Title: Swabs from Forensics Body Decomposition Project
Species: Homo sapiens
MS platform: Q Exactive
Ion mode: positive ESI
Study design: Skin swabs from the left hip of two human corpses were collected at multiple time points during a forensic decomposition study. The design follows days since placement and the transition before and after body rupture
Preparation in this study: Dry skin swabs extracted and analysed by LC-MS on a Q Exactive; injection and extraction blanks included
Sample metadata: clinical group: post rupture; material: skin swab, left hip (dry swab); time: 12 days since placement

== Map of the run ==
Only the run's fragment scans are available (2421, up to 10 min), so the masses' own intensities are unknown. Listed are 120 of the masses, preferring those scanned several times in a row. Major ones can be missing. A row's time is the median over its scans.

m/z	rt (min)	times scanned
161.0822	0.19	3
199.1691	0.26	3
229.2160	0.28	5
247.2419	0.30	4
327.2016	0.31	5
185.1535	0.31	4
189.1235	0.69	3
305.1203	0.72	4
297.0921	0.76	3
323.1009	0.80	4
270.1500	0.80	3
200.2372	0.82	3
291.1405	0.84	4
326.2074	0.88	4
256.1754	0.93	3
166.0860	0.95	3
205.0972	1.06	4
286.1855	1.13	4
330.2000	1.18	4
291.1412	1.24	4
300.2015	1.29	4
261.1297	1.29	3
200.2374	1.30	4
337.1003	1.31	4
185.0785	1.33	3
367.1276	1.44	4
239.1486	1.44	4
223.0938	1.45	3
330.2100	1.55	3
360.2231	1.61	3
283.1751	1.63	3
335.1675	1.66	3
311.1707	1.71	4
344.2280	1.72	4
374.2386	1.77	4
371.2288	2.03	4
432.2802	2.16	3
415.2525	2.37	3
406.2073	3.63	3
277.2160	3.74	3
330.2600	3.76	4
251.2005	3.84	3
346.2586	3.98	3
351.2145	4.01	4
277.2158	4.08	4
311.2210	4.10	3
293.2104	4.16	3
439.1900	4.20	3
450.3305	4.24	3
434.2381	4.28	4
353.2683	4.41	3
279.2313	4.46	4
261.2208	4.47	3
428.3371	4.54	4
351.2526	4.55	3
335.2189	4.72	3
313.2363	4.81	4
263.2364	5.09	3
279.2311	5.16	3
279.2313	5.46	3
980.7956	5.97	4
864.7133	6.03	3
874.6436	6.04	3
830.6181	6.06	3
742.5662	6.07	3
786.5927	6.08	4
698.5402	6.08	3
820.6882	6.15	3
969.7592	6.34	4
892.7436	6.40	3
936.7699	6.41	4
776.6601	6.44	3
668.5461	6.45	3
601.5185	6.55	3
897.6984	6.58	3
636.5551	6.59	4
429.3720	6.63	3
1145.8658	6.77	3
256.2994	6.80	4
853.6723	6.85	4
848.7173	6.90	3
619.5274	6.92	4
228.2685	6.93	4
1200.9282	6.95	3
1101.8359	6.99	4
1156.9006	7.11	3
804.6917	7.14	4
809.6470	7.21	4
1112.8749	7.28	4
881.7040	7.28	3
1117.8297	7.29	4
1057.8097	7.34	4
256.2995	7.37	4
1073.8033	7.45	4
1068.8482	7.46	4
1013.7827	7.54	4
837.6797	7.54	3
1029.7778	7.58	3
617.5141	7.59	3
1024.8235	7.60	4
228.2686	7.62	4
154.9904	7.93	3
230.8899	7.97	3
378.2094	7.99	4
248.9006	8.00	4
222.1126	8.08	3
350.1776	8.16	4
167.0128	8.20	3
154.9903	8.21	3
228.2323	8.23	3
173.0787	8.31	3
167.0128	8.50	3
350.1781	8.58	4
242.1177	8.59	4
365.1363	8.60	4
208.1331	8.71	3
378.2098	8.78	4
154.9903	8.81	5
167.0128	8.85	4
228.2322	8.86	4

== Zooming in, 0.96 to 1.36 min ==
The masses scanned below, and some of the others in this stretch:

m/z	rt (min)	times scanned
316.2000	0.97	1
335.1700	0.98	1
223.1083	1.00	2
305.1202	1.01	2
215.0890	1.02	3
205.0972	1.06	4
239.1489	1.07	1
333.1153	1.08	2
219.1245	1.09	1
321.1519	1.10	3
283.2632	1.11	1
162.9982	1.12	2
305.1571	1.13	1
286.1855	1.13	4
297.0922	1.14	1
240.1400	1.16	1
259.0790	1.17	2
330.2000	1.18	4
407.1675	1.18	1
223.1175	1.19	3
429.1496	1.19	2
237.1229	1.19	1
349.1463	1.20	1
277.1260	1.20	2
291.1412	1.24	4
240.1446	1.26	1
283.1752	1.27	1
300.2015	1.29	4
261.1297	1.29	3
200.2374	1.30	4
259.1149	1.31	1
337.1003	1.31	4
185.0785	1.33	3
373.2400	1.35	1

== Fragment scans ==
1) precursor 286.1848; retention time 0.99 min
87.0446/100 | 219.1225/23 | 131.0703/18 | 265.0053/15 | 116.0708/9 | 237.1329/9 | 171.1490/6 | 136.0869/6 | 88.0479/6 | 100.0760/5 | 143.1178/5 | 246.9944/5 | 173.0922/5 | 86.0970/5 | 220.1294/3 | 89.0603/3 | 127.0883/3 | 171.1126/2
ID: Ion formula probably C11H28NO7+. Confidence 0.71.
Structure candidates for C11H24O7 [M+NH4]+, most likely first:
- COC(O)COCCOCCOCCOCCO 0.14
- none of these 0.86
Peak assignments:
- 87.0446 = C4H7O2+
- 131.0703 = C6H11O3+
- 219.1225 = C10H19O5+
- 237.1329 = C10H21O6+

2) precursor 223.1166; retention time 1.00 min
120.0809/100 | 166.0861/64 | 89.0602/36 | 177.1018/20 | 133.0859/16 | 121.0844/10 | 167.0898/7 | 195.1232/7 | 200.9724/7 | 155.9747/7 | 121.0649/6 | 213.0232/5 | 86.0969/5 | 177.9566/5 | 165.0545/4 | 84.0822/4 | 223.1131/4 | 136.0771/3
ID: Likely formula C12H15NO3 ([M+H]+, ion C12H16NO3+). What was isolated is the M+1 isotope of that ion. Confidence 0.79.

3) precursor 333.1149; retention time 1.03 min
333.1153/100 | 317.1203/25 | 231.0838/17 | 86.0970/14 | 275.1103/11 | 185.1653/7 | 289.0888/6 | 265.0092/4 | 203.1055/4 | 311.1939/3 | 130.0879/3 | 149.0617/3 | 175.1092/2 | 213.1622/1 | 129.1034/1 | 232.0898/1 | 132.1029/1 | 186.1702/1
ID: Reads as metal adduct ion. Confidence 0.55.

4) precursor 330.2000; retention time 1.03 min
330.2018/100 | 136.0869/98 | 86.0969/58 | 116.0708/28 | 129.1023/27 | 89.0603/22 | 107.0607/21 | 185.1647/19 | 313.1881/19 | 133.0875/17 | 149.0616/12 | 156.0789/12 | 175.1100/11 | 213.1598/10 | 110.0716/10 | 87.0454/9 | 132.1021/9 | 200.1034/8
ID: Small ions: 136.0869 C7H10N3+, 116.0708 C5H10NO2+, 107.0607 C6H7N2+, 89.0603 C4H9O2+, 86.0969 C5H12N+.

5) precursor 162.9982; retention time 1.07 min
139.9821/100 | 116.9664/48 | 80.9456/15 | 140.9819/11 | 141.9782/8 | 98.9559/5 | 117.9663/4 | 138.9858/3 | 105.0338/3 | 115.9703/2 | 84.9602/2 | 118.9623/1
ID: Reads as inorganic or metal-containing ion. Confidence 0.80.

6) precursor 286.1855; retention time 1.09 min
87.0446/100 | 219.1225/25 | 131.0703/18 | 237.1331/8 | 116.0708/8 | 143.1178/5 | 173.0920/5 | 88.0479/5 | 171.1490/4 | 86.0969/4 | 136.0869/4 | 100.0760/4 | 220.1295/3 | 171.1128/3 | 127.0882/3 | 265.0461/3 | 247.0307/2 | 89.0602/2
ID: Ion formula probably C11H28NO7+. Confidence 0.71.
Structure candidates for C11H24O7 [M+NH4]+, most likely first:
- COC(O)COCCOCCOCCOCCO 0.15
- none of these 0.85
Peak assignments:
- 87.0446 = C4H7O2+
- 131.0703 = C6H11O3+
- 219.1225 = C10H19O5+
- 237.1331 = C10H21O6+

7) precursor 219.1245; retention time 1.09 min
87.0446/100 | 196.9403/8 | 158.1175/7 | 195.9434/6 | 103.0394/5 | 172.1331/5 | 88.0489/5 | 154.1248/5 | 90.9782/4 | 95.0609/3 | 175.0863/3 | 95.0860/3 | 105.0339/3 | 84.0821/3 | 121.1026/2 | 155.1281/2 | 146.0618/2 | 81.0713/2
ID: Small ions: 103.0394 C4H7O3+, 87.0446 C4H7O2+.

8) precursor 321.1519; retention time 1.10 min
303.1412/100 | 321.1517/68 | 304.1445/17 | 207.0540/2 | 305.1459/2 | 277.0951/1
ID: Formula candidates: C18H25O3S+, score 0.68. If right, neutral C18H24O3S, [M+H]+.

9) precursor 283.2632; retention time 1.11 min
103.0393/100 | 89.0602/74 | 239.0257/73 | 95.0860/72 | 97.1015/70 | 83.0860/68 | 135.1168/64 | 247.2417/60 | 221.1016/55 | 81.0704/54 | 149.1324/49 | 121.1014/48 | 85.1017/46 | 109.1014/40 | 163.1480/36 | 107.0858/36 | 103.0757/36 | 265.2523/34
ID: Likely formula C18H34O2 ([M+H]+, ion C18H35O2+). Confidence 0.84.
Peak assignments:
- 81.0704 = C6H9+
- 83.0860 = C6H11+
- 85.1017 = C6H13+ loss of C12H22O2
- 95.0860 = C7H11+ loss of C11H24O2
- 97.1015 = C7H13+ loss of C11H22O2
- 103.0757 = C5H11O2+ loss of C13H24
- 107.0858 = C8H11+
- 109.1014 = C8H13+ loss of C10H22O2
- 135.1168 = C10H15+
- 149.1324 = C11H17+
- 247.2417 = C18H31+ loss of 2 H2O
- 265.2523 = C18H33O+ loss of H2O

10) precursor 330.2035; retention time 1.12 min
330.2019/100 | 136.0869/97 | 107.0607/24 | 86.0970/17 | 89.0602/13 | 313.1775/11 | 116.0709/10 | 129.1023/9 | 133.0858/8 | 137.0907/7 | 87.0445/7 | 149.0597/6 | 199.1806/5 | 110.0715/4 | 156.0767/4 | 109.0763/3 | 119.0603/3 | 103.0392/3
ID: Neutral losses: NH3 to 313.1775. Formula candidates: C15H28N3O5+, score 0.60. If right, neutral C15H27N3O5, [M+H]+. If C15H28N3O5+: fragment formulas: 313.1775 C15H25N2O5+, 199.1806 C11H23N2O+, 156.0767 C6H10N3O2+, 149.0597 C9H9O2+, 136.0869 C7H10N3+, 129.1023 C6H13N2O+, 116.0709 C5H10NO2+, 110.0715 C5H8N3+, 107.0607 C6H7N2+, 89.0602 C4H9O2+, 87.0445 C4H7O2+, 86.0970 C5H12N+.

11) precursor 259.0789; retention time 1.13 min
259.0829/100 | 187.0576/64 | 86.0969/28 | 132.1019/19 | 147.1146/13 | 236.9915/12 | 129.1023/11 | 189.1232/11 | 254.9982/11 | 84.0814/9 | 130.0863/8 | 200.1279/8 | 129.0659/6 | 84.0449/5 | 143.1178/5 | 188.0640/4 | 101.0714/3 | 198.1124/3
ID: Small ions: 129.0659 C5H9N2O2+, 84.0814 C5H10N+, 84.0449 C4H6NO+.

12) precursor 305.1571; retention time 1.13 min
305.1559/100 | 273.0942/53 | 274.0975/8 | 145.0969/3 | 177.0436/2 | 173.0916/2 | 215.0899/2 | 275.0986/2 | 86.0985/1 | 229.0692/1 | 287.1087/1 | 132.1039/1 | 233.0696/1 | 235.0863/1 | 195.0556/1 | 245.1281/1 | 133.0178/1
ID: Ion formula probably C12H26NaO7+.

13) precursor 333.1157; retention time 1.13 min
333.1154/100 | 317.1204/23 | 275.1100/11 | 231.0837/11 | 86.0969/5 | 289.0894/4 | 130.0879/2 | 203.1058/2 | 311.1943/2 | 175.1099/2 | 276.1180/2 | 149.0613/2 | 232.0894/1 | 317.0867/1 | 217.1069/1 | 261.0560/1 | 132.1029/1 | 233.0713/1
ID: Reads as metal adduct ion. Confidence 0.55.

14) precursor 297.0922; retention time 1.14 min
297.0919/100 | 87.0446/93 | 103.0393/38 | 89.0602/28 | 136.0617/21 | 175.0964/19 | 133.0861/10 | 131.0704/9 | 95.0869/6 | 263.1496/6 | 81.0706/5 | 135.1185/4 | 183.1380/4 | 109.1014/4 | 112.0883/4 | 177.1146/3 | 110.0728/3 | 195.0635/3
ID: Small ions: 103.0393 C4H7O3+, 89.0602 C4H9O2+, 87.0446 C4H7O2+, 81.0706 C6H9+. Formula candidates: C9H17N2O9+, score 0.26.

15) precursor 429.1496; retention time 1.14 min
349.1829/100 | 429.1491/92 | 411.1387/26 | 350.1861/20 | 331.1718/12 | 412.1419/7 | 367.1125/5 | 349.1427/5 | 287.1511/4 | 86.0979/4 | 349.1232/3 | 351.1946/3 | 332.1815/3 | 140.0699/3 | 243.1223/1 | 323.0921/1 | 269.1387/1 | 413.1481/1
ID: Likely formula C14H31O11P ([M+Na]+, ion C14H31NaO11P+). Confidence 0.93.
Structure candidates for C14H31O11P [M+Na]+, most likely first:
- O=P(O)(O)OCCOCCOCCOCCOCCOCCOCCO (in silico) 0.23
- none of these 0.77
Peak assignments:
- 331.1718 = C14H28NaO7+ loss of H3PO4
- 349.1829 = C14H30NaO8+ loss of HPO3
- 367.1125 = C12H25NaO9P+ loss of C2H6O2
- 411.1387 = C14H29NaO10P+ loss of H2O
- 429.1491 = precursor

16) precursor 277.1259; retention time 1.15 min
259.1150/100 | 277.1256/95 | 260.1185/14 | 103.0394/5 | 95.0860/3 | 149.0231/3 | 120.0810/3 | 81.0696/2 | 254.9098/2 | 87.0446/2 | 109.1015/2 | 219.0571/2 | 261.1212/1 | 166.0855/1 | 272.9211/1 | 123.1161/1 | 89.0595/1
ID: Likely formula C10H22O7 ([M+Na]+, ion C10H22NaO7+). Confidence 0.74.
Structure candidates for C10H22O7 [M+Na]+, most likely first:
- Dipentaerythritol, OCC(CO)(CO)COCC(CO)(CO)CO 0.10
- none of these 0.90
Peak assignments:
- 103.0394 = C4H7O3+
- 259.1150 = C10H20NaO6+ loss of H2O
- 277.1256 = precursor

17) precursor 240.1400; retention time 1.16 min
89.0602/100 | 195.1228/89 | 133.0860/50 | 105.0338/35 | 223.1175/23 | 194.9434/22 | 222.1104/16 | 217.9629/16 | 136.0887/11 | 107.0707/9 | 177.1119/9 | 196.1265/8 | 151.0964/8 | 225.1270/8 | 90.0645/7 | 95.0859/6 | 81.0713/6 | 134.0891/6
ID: Small ions: 107.0707 C4H11O3+, 95.0859 C7H11+, 89.0602 C4H9O2+.

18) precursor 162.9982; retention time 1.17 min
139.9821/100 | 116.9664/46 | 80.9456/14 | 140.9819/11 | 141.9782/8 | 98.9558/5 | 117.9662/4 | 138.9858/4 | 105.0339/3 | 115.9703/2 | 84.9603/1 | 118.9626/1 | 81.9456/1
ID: Reads as inorganic or metal-containing ion. Confidence 0.80.

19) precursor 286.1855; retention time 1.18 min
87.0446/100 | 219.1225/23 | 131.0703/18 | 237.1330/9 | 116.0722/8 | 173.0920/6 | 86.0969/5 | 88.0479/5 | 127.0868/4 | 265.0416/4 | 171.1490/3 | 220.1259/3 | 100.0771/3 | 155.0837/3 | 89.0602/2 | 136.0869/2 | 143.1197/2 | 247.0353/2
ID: Ion formula probably C11H28NO7+. Confidence 0.71.
Structure candidates for C11H24O7 [M+NH4]+, most likely first:
- COC(O)COCCOCCOCCOCCO 0.15
- none of these 0.85
Peak assignments:
- 87.0446 = C4H7O2+
- 131.0703 = C6H11O3+
- 219.1225 = C10H19O5+
- 237.1330 = C10H21O6+

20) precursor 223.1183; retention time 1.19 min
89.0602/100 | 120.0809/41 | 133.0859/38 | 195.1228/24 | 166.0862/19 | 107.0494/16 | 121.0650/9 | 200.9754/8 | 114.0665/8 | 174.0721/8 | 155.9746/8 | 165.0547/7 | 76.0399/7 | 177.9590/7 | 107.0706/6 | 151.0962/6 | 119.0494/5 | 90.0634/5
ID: Small ions: 120.0809 C8H10N+, 107.0706 C4H11O3+, 89.0602 C4H9O2+, 76.0399 C2H6NO2+.

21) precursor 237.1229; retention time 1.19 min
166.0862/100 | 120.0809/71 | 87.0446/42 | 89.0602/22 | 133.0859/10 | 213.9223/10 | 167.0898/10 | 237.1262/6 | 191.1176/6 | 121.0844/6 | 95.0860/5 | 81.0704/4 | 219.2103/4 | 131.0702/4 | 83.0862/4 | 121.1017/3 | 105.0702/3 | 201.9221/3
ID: Likely formula C12H16N2O3 ([M+H]+, ion C12H17N2O3+). Confidence 0.97. Likely class: Carboxylic acids and derivatives.
Structure candidates for C12H16N2O3 [M+H]+, most likely first:
- 2-[[2-(methylamino)acetyl]amino]-3-phenylpropanoic acid, CNCC(=O)NC(Cc1ccccc1)C(=O)O (in silico) 0.19
- beta-Ala-Phe, NCCC(=O)NC(Cc1ccccc1)C(=O)O 0.04
- none of these 0.77
Peak assignments:
- 81.0704 = C6H9+ loss of C6H8N2O3
- 87.0446 = C4H7O2+ loss of C8H10N2O
- 95.0860 = C7H11+ loss of C5H6N2O3
- 120.0809 = C8H10N+ loss of C4H7NO3
- 166.0862 = C9H12NO2+ loss of C3H5NO
- 191.1176 = C11H15N2O+ loss of CH2O2
- 237.1262 = precursor

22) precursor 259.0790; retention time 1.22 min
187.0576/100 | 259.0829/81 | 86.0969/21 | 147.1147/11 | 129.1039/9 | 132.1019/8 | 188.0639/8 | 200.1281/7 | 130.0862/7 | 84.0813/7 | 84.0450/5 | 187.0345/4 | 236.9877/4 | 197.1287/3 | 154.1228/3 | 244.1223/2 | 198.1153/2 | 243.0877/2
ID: Small ions: 84.0813 C5H10N+.

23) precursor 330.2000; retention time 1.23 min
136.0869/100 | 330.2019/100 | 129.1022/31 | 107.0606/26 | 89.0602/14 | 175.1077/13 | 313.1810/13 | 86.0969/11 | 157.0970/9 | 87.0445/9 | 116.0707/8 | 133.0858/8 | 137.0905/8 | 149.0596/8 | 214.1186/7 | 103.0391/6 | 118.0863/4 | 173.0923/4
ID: Small ions: 136.0869 C7H10N3+, 116.0707 C5H10NO2+, 107.0606 C6H7N2+, 103.0391 C4H7O3+, 89.0602 C4H9O2+, 87.0445 C4H7O2+, 86.0969 C5H12N+.

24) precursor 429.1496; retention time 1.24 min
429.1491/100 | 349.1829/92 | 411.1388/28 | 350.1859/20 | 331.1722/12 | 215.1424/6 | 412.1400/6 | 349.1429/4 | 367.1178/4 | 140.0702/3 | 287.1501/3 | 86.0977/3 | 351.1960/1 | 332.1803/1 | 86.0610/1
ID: Likely formula C14H31O11P ([M+Na]+, ion C14H31NaO11P+). Confidence 0.93.
Structure candidates for C14H31O11P [M+Na]+, most likely first:
- O=P(O)(O)OCCOCCOCCOCCOCCOCCOCCO (in silico) 0.23
- none of these 0.77
Peak assignments:
- 331.1722 = C14H28NaO7+ loss of H3PO4
- 349.1829 = C14H30NaO8+ loss of HPO3
- 411.1388 = C14H29NaO10P+ loss of H2O
- 429.1491 = precursor

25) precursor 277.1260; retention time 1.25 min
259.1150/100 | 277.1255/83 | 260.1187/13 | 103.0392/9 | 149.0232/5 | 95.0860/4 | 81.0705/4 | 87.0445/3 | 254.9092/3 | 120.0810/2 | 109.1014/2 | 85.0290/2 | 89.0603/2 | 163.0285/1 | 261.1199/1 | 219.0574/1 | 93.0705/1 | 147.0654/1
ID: Likely formula C10H22O7 ([M+Na]+, ion C10H22NaO7+). Confidence 0.84.
Peak assignments:
- 103.0392 = C4H7O3+
- 259.1150 = C10H20NaO6+ loss of H2O
- 277.1255 = precursor

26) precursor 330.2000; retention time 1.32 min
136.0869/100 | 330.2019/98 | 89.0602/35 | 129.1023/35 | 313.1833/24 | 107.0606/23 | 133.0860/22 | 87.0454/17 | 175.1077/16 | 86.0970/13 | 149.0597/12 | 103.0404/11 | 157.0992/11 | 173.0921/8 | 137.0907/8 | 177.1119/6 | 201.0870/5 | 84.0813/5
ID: Small ions: 136.0869 C7H10N3+, 107.0606 C6H7N2+, 89.0602 C4H9O2+, 86.0970 C5H12N+.

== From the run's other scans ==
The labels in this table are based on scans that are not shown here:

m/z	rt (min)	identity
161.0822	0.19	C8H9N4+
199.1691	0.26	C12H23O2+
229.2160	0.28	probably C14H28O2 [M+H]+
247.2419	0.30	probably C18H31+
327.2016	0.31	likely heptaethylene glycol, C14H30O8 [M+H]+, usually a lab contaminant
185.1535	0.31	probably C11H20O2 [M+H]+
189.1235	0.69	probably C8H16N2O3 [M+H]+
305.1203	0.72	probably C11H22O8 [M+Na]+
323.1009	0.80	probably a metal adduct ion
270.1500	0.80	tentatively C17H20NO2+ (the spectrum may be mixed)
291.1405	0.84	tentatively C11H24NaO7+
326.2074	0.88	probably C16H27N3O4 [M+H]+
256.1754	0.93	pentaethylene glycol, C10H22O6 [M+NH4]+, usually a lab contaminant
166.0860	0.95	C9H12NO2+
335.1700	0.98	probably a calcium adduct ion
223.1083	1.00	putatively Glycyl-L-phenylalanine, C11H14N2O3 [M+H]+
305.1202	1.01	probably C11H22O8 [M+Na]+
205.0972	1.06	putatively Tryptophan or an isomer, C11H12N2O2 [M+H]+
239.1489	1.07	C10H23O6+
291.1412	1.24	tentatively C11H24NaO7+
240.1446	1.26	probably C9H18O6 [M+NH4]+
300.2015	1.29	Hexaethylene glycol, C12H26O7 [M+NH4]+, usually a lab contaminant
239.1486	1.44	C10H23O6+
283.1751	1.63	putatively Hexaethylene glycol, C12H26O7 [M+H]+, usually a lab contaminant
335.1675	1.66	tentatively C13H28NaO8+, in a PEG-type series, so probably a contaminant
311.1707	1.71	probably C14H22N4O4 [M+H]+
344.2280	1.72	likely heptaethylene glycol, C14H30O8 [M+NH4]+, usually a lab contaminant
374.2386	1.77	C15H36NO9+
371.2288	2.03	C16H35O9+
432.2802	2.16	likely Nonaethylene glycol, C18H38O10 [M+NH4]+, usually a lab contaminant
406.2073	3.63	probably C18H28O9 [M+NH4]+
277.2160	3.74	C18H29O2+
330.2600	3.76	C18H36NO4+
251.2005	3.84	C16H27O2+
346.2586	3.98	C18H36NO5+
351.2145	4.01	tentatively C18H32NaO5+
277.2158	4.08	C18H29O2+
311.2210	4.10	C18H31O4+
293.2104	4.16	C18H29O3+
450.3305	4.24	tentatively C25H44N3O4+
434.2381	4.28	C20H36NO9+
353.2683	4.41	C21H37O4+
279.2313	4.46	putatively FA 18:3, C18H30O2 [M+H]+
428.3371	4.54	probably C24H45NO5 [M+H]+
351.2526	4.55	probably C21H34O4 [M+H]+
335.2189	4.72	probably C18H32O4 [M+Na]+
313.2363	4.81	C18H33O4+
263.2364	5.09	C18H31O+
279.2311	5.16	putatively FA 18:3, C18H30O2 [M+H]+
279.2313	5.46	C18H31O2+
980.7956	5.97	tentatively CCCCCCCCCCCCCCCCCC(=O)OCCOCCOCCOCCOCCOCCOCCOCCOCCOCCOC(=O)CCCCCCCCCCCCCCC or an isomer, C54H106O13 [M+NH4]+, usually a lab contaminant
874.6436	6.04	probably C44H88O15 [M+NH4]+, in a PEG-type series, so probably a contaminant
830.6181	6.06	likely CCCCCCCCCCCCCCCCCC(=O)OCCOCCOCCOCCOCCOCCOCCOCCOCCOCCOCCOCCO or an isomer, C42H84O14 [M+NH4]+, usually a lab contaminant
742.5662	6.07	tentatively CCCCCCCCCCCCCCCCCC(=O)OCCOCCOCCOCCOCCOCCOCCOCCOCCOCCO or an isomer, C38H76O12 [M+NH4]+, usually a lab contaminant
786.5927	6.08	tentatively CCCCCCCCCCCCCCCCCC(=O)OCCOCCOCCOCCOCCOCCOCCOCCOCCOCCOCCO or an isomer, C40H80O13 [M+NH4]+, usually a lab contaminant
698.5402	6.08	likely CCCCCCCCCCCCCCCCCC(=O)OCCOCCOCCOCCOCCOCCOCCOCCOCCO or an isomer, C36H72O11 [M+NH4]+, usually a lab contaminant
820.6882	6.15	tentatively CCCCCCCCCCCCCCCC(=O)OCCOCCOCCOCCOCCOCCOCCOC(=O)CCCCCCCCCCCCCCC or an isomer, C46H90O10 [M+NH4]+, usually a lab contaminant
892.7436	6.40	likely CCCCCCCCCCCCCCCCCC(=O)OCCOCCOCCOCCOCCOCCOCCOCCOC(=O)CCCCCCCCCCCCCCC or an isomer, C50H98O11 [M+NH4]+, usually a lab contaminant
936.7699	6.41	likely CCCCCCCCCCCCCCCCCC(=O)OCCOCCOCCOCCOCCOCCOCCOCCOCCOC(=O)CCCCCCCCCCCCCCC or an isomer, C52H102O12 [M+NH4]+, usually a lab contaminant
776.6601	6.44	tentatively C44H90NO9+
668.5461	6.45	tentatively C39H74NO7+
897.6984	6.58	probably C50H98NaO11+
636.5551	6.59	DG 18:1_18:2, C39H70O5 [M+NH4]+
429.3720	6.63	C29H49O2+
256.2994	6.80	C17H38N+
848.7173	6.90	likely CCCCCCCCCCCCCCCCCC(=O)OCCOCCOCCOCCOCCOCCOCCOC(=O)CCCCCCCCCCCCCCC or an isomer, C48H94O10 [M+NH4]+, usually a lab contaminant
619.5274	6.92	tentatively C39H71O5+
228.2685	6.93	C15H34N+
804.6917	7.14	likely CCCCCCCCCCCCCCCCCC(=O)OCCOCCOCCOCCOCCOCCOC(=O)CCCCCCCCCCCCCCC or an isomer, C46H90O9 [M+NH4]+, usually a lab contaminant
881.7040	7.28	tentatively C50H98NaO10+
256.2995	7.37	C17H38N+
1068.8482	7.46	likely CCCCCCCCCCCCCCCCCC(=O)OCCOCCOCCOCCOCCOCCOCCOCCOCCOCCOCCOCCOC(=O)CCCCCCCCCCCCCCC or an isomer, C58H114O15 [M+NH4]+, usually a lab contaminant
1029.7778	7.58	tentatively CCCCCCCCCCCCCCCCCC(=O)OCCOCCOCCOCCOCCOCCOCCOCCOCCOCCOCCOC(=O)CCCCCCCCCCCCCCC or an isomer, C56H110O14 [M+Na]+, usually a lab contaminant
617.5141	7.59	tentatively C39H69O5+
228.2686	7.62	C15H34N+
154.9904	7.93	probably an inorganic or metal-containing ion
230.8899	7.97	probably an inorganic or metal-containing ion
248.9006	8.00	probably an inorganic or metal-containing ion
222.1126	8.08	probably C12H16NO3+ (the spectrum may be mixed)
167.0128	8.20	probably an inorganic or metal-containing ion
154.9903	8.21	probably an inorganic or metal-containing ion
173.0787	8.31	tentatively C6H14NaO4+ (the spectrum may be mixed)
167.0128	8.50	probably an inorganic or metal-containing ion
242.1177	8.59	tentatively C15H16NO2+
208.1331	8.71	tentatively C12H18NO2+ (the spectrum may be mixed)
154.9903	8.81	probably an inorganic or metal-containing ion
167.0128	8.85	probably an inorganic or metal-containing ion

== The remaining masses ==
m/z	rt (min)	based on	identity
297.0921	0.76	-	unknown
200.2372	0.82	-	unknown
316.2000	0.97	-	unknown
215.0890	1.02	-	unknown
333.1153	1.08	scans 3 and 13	probably a metal adduct ion
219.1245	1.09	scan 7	unknown
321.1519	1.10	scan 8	unknown
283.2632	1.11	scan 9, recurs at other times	probably C18H34O2 [M+H]+ (perhaps background, or a peak's tail)
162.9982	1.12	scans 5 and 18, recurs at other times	probably an inorganic or metal-containing ion (perhaps background, or a peak's tail)
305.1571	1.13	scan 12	tentatively C12H26NaO7+
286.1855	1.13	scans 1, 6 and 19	tentatively C11H28NO7+
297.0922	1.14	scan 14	unknown
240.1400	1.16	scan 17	unknown
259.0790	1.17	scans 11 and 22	unknown
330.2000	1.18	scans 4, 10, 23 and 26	unknown
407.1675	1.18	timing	probably [M+H]+ of the molecule that gives 429.1496 (C14H31O11P)
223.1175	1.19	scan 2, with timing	probably [M+H]+ of the molecule that gives 240.1446 (C9H18O6)
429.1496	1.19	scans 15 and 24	probably C14H31O11P [M+Na]+
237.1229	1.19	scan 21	probably C12H16N2O3 [M+H]+
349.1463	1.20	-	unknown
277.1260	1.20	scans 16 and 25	probably C10H22O7 [M+Na]+
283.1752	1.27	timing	probably [M+H]+ of the molecule that gives 300.2015 (Hexaethylene glycol), usually a lab contaminant
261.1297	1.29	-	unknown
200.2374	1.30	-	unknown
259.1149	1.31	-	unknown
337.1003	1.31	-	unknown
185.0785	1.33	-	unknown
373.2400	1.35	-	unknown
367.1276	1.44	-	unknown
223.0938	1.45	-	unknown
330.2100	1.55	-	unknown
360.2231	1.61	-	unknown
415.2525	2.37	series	likely an ethoxylated polymer, one of a series with steps of C2H4O
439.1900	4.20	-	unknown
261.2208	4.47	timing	probably [M+H-H2O]+ of the molecule that gives 279.2313 (putatively FA 18:3)
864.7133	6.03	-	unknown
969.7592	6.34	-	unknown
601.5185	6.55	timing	probably [M+H-H2O]+ of the molecule that gives 636.5551 (DG 18:1_18:2)
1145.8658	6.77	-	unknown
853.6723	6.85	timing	probably [M+Na]+ of the molecule that gives 848.7173 (C48H94O10), usually a lab contaminant
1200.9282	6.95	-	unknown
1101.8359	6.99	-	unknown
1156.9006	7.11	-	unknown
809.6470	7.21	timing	probably [M+Na]+ of the molecule that gives 804.6917 (C46H90O9), usually a lab contaminant
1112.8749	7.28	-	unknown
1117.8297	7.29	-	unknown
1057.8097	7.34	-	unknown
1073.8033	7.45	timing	probably [M+Na]+ of the molecule that gives 1068.8482 (C58H114O15), usually a lab contaminant
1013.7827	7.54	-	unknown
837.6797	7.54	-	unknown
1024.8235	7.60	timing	probably [M+NH4]+ of the molecule that gives 1029.7778 (C56H110O14), usually a lab contaminant
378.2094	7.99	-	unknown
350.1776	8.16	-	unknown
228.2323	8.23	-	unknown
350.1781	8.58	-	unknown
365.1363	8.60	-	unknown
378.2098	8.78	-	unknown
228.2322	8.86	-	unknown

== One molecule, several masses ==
- At 1.19 min, 2 masses probably come from one molecule, C14H31O11P: 429.1496 [M+Na]+ and 407.1675 [M+H]+.
- At 1.26 min, 2 masses probably come from one molecule, C9H18O6: 240.1446 [M+NH4]+ and 223.1175 [M+H]+.
- At 1.29 min, 2 masses probably come from one molecule, Hexaethylene glycol (C12H26O7), usually a lab contaminant: 300.2015 [M+NH4]+ and 283.1752 [M+H]+.
- At 4.46 min, 2 masses probably come from one molecule, putatively FA 18:3 (C18H30O2): 279.2313 [M+H]+ and 261.2208 [M+H-H2O]+.
- At 6.59 min, 2 masses probably come from one molecule, DG 18:1_18:2 (C39H70O5): 636.5551 [M+NH4]+ and 601.5185 [M+H-H2O]+.
- At 6.90 min, 2 masses probably come from one molecule, likely CCCCCCCCCCCCCCCCCC(=O)OCCOCCOCCOCCOCCOCCOCCOC(=O)CCCCCCCCCCCCCCC or an isomer (C48H94O10), usually a lab contaminant: 848.7173 [M+NH4]+ and 853.6723 [M+Na]+.
- At 7.14 min, 2 masses probably come from one molecule, likely CCCCCCCCCCCCCCCCCC(=O)OCCOCCOCCOCCOCCOCCOC(=O)CCCCCCCCCCCCCCC or an isomer (C46H90O9), usually a lab contaminant: 804.6917 [M+NH4]+ and 809.6470 [M+Na]+.
- At 7.46 min, 2 masses probably come from one molecule, likely CCCCCCCCCCCCCCCCCC(=O)OCCOCCOCCOCCOCCOCCOCCOCCOCCOCCOCCOCCOC(=O)CCCCCCCCCCCCCCC or an isomer (C58H114O15), usually a lab contaminant: 1068.8482 [M+NH4]+ and 1073.8033 [M+Na]+.
- At 7.58 min, 2 masses probably come from one molecule, tentatively CCCCCCCCCCCCCCCCCC(=O)OCCOCCOCCOCCOCCOCCOCCOCCOCCOCCOCCOC(=O)CCCCCCCCCCCCCCC or an isomer (C56H110O14), usually a lab contaminant: 1029.7778 [M+Na]+ and 1024.8235 [M+NH4]+.